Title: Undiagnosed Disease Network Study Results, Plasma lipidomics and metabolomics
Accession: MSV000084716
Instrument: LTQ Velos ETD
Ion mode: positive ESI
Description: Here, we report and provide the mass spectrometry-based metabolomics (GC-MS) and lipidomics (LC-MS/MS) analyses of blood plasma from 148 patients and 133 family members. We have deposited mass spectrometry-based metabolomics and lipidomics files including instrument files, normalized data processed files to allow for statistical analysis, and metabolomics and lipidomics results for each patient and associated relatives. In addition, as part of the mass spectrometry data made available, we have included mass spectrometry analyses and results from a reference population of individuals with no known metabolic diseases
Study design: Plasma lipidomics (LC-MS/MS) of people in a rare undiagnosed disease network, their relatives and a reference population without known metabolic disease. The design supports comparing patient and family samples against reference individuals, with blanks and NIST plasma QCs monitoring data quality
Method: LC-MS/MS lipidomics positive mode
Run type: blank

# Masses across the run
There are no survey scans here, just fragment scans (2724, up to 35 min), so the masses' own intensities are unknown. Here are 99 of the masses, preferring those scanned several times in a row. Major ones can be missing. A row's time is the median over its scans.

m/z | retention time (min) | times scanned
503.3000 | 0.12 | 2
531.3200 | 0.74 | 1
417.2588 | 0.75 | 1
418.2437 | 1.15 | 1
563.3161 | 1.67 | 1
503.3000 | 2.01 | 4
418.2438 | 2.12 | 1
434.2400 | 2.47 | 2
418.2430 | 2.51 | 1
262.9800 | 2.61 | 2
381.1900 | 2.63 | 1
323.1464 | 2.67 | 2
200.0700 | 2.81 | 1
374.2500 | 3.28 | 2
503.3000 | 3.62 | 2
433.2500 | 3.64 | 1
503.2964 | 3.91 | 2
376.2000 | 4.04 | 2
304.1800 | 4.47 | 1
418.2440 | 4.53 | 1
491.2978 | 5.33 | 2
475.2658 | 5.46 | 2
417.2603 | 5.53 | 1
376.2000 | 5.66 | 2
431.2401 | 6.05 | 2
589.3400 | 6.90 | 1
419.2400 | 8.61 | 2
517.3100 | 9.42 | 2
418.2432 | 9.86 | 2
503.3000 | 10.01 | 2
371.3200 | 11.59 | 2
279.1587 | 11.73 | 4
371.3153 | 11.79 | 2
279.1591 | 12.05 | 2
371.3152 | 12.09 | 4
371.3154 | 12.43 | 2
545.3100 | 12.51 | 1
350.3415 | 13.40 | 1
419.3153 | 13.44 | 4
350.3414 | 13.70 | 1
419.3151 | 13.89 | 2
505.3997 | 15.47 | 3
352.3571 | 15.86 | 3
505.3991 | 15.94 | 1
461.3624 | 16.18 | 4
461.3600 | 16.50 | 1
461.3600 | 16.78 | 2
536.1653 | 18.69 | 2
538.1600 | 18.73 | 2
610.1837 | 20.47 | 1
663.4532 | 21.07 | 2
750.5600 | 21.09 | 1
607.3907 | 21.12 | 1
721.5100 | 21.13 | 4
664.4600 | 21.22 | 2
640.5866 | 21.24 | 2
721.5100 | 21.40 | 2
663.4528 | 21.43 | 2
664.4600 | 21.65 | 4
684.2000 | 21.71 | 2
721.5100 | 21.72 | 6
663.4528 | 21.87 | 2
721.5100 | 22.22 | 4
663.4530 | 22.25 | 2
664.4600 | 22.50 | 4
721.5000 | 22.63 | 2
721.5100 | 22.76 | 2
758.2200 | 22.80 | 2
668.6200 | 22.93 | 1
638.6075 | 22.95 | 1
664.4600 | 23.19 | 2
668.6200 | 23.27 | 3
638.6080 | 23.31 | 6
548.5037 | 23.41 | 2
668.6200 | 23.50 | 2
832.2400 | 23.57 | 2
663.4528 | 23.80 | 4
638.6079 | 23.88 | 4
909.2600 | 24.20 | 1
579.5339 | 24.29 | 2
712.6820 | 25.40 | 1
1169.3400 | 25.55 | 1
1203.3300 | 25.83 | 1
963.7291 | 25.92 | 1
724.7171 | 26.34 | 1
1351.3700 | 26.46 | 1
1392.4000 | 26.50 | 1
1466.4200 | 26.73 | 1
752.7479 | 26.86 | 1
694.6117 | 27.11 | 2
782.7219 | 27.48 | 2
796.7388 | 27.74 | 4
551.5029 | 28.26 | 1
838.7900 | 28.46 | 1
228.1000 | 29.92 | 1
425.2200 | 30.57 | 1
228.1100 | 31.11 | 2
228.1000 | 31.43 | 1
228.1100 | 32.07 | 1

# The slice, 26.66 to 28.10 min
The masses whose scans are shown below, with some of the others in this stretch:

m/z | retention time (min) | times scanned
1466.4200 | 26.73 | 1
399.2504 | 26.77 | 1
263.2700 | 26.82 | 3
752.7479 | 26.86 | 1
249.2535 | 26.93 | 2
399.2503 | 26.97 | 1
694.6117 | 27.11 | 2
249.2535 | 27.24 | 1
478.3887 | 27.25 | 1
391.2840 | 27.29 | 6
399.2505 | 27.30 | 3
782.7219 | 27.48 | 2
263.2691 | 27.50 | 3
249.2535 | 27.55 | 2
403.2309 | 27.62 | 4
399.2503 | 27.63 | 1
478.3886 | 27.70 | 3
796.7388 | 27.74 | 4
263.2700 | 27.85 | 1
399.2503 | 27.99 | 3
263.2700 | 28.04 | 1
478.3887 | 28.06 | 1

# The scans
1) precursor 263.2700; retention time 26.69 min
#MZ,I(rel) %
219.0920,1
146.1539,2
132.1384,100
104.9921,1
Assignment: Tentative composition C14H35N2O2+. Estimated probability 0.74.

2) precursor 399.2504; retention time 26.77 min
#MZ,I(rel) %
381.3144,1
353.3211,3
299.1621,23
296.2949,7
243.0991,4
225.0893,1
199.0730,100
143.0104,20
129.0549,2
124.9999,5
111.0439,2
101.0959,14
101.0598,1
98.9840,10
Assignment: Assigned product ions: 299.1621 C12H28O6P+, 199.0730 C6H16O5P+, 143.0104 C2H8O5P+. Tentative: Tri(butoxyethyl)phosphate (C18H39O7P, [M+H]+), CCCCOCCOP(=O)(OCCOCCCC)OCCOCCCC, or a close isomer.

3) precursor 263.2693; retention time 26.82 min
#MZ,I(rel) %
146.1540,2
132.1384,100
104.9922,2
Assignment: Tentative composition C14H35N2O2+. Estimated probability 0.74.

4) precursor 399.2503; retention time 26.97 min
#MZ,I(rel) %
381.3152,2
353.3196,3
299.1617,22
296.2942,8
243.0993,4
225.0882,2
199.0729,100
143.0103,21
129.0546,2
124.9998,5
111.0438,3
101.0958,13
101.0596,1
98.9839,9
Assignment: Assigned ions: 299.1617 C12H28O6P+, 199.0729 C6H16O5P+, 143.0103 C2H8O5P+, 124.9998 C2H6O4P+, 101.0958 C6H13O+, 98.9839 H4O4P+. [M+H]+ of C18H39O7P. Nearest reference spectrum Tri(butoxyethyl)phosphate, CCCCOCCOP(=O)(OCCOCCCC)OCCOCCCC; the fit is partial, so an isomer is as likely.

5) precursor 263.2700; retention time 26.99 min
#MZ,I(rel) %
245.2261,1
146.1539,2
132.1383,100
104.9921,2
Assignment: Tentative composition C14H35N2O2+. Estimated probability 0.74.

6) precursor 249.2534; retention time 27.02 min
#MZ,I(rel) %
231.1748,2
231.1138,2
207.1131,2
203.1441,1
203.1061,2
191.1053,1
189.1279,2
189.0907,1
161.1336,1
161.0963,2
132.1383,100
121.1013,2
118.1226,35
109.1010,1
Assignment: Small ions: 132.1383 C7H18NO+, 118.1226 C6H16NO+.

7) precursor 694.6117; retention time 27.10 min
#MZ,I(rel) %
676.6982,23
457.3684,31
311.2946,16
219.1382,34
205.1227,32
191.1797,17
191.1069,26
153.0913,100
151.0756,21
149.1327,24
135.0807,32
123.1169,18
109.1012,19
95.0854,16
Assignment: C46H80NO3+; most likely C46H76O3 as [M+NH4]+. No structure assigned. Estimated probability 0.92.
Ranked candidates for C46H76O3 [M+NH4]+:
CCCCCCCCCCCCCCCCCC(=O)Oc1cc2c(c(C)c1C)OC(C)(CCC=C(C)CCC=C(C)CCC=C(C)C)CC2 (in silico) 0.11
other 0.89

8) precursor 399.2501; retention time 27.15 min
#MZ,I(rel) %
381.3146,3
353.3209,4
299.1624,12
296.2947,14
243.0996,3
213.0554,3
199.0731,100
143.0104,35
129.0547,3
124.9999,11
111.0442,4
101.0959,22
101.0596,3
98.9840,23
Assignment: Fragment formulas: 299.1624 C12H28O6P+, 199.0731 C6H16O5P+, 143.0104 C2H8O5P+. [M+H]+ of C18H39O7P. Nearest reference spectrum Tri(butoxyethyl)phosphate, CCCCOCCOP(=O)(OCCOCCCC)OCCOCCCC; the fit is partial, so an isomer is as likely.

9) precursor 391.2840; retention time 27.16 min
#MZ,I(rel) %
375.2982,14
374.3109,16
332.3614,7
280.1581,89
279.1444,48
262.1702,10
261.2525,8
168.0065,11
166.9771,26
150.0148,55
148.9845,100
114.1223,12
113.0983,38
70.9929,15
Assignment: Tentative composition C24H39O4+. Much of the strong signal is not assigned to this ion.

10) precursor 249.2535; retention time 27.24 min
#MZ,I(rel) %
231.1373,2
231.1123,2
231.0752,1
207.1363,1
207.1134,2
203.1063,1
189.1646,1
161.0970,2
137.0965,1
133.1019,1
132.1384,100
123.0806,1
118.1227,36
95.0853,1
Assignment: Small ions: 132.1384 C7H18NO+, 118.1227 C6H16NO+.

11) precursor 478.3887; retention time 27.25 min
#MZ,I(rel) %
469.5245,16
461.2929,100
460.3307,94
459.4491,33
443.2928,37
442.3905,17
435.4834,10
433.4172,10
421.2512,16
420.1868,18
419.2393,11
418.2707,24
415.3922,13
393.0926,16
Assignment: Tentative composition C29H52NO4+. A better scan would help confirm this. Much of the strong signal is not assigned to this ion.

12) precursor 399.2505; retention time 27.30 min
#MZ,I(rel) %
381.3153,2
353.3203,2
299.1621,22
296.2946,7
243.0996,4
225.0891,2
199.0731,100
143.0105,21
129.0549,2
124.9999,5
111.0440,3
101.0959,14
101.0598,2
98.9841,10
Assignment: Assigned ions: 299.1621 C12H28O6P+, 199.0731 C6H16O5P+, 143.0105 C2H8O5P+. C18H39O7P, [M+H]+: Tri(butoxyethyl)phosphate or an isomer (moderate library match). C(COCCCC)OP(=O)(OCCOCCCC)OCCOCCCC

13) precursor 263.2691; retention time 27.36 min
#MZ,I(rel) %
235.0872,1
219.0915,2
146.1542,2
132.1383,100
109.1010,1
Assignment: Tentative composition C14H35N2O2+. Estimated probability 0.74.

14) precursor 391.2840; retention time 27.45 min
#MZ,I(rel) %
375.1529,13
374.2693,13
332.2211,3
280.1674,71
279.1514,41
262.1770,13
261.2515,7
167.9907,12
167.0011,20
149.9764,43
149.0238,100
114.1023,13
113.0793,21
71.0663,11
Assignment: C24H39O4+; most likely C24H38O4 as [M+H]+. No structure assigned. Much of the strong signal is not assigned to this ion.

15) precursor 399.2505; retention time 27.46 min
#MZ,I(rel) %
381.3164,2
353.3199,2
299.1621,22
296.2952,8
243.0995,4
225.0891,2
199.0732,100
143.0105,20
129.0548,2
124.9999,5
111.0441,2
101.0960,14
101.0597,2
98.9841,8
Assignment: Fragments: 299.1621 C12H28O6P+, 199.0732 C6H16O5P+, 143.0105 C2H8O5P+, 101.0960 C6H13O+. Tentative: Tri(butoxyethyl)phosphate (C18H39O7P, [M+H]+), CCCCOCCOP(=O)(OCCOCCCC)OCCOCCCC, or a close isomer.

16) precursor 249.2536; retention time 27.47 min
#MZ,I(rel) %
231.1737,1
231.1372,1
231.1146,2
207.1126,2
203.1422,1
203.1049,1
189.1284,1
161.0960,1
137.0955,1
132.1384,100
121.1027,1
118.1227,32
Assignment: Small ions: 132.1384 C7H18NO+, 118.1227 C6H16NO+.

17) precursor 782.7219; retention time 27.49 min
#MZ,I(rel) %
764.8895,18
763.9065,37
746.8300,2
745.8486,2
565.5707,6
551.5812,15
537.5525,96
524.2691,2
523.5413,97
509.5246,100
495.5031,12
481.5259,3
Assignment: Tentative composition C48H96NO6+. A better scan would help confirm this.

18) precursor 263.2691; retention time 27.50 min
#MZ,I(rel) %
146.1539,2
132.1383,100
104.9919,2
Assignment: Tentative composition C14H35N2O2+. Estimated probability 0.74.

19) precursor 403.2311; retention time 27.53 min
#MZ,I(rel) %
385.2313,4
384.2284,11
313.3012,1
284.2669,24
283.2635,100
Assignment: Tentative formulas, best first: C20H35O8+, score 0.10.

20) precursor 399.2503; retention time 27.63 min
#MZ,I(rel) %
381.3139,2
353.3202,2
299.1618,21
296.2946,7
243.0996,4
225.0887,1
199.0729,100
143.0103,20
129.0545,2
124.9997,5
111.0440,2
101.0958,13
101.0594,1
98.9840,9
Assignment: Peaks explained: 299.1618 C12H28O6P+, 199.0729 C6H16O5P+. Level 3: C18H39O7P | [M+H]+ | Tri(butoxyethyl)phosphate or isomer | O(CCCC)CCOP(=O)(OCCOCCCC)OCCOCCCC

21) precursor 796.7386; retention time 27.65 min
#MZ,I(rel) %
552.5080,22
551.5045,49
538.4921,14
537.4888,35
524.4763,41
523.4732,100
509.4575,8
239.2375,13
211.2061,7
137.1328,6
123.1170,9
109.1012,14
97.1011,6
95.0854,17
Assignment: Lipid: TG 46:0 (C49H94O6, [M+NH4]+).

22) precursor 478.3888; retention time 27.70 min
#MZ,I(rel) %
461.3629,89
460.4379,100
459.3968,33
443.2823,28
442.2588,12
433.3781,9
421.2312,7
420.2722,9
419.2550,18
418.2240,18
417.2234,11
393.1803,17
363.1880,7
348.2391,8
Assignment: Tentative composition C29H52NO4+. Much of the strong signal is not assigned to this ion.

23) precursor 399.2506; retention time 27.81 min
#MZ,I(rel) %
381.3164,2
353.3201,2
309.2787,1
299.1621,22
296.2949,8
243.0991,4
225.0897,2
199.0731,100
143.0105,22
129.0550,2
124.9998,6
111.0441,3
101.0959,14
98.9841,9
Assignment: Peaks explained: 299.1621 C12H28O6P+, 199.0731 C6H16O5P+. Formula C18H39O7P, ion [M+H]+. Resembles Tri(butoxyethyl)phosphate (CCCCOCCOP(=O)(OCCOCCCC)OCCOCCCC) but not peak for peak; possibly an isomer.

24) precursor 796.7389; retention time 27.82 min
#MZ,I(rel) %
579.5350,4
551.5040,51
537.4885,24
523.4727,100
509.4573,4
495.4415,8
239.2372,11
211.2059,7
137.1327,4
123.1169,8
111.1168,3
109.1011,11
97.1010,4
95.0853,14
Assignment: Level 3: TG 46:0 | C49H94O6 | [M+NH4]+. Only the total of carbons and double bonds is known.

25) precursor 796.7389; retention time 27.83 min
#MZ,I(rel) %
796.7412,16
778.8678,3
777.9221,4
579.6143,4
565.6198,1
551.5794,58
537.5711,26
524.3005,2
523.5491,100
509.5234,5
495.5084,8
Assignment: Tentative composition C49H98NO6+. A better scan would help confirm this.

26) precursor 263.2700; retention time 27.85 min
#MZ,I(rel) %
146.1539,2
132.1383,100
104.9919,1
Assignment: Tentative composition C14H35N2O2+. Estimated probability 0.74.

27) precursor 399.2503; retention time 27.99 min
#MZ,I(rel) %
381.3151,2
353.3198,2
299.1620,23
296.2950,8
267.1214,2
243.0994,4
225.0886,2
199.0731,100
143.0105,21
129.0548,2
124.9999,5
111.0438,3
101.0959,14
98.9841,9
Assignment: Formula C18H39O7P, ion [M+H]+. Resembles Tri(butoxyethyl)phosphate (CCCCOCCOP(=O)(OCCOCCCC)OCCOCCCC) but not peak for peak; possibly an isomer.

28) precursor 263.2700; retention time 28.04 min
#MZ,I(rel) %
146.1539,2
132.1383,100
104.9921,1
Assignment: Tentative composition C14H35N2O2+. Estimated probability 0.74.

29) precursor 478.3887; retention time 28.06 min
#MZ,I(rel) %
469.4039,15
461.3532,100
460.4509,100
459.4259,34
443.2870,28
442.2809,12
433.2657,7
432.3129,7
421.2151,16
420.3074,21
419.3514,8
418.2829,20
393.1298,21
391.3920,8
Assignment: Tentative composition C29H52NO4+.

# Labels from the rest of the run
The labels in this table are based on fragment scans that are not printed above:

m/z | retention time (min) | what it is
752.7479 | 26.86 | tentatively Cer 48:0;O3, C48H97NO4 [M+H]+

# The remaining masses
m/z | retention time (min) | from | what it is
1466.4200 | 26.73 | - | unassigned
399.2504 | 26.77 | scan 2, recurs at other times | tentatively Tri(butoxyethyl)phosphate or an isomer, C18H39O7P [M+H]+, usually a lab contaminant (perhaps background, or a peak's tail)
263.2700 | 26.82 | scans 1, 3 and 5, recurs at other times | tentatively C14H35N2O2+ (perhaps background, or a peak's tail)
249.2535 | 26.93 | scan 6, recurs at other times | unassigned (perhaps background, or a peak's tail)
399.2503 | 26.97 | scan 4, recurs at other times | tentatively Tri(butoxyethyl)phosphate or an isomer, C18H39O7P [M+H]+, usually a lab contaminant (perhaps background, or a peak's tail)
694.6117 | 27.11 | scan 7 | probably C46H76O3 [M+NH4]+
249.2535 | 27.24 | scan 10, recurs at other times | unassigned (perhaps background, or a peak's tail)
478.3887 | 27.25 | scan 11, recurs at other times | tentatively C29H52NO4+ (the spectrum may be mixed) (perhaps background, or a peak's tail)
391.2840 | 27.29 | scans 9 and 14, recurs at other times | probably C24H38O4 [M+H]+ (the spectrum may be mixed) (perhaps background, or a peak's tail)
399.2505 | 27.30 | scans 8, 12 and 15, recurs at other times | tentatively Tri(butoxyethyl)phosphate or an isomer, C18H39O7P [M+H]+, usually a lab contaminant (perhaps background, or a peak's tail)
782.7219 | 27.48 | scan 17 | tentatively C48H96NO6+
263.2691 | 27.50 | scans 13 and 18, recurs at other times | tentatively C14H35N2O2+ (perhaps background, or a peak's tail)
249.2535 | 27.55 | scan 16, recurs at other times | unassigned (perhaps background, or a peak's tail)
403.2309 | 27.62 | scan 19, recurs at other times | unassigned (perhaps background, or a peak's tail)
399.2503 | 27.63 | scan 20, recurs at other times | tentatively Tri(butoxyethyl)phosphate or an isomer, C18H39O7P [M+H]+, usually a lab contaminant (perhaps background, or a peak's tail)
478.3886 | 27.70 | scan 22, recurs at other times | tentatively C29H52NO4+ (the spectrum may be mixed) (perhaps background, or a peak's tail)
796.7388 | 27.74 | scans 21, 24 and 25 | TG 46:0, C49H94O6 [M+NH4]+
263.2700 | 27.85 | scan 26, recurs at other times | tentatively C14H35N2O2+ (perhaps background, or a peak's tail)
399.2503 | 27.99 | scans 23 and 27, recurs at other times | tentatively Tri(butoxyethyl)phosphate or an isomer, C18H39O7P [M+H]+, usually a lab contaminant (perhaps background, or a peak's tail)
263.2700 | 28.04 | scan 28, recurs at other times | tentatively C14H35N2O2+ (perhaps background, or a peak's tail)
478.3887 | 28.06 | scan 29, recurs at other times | tentatively C29H52NO4+ (perhaps background, or a peak's tail)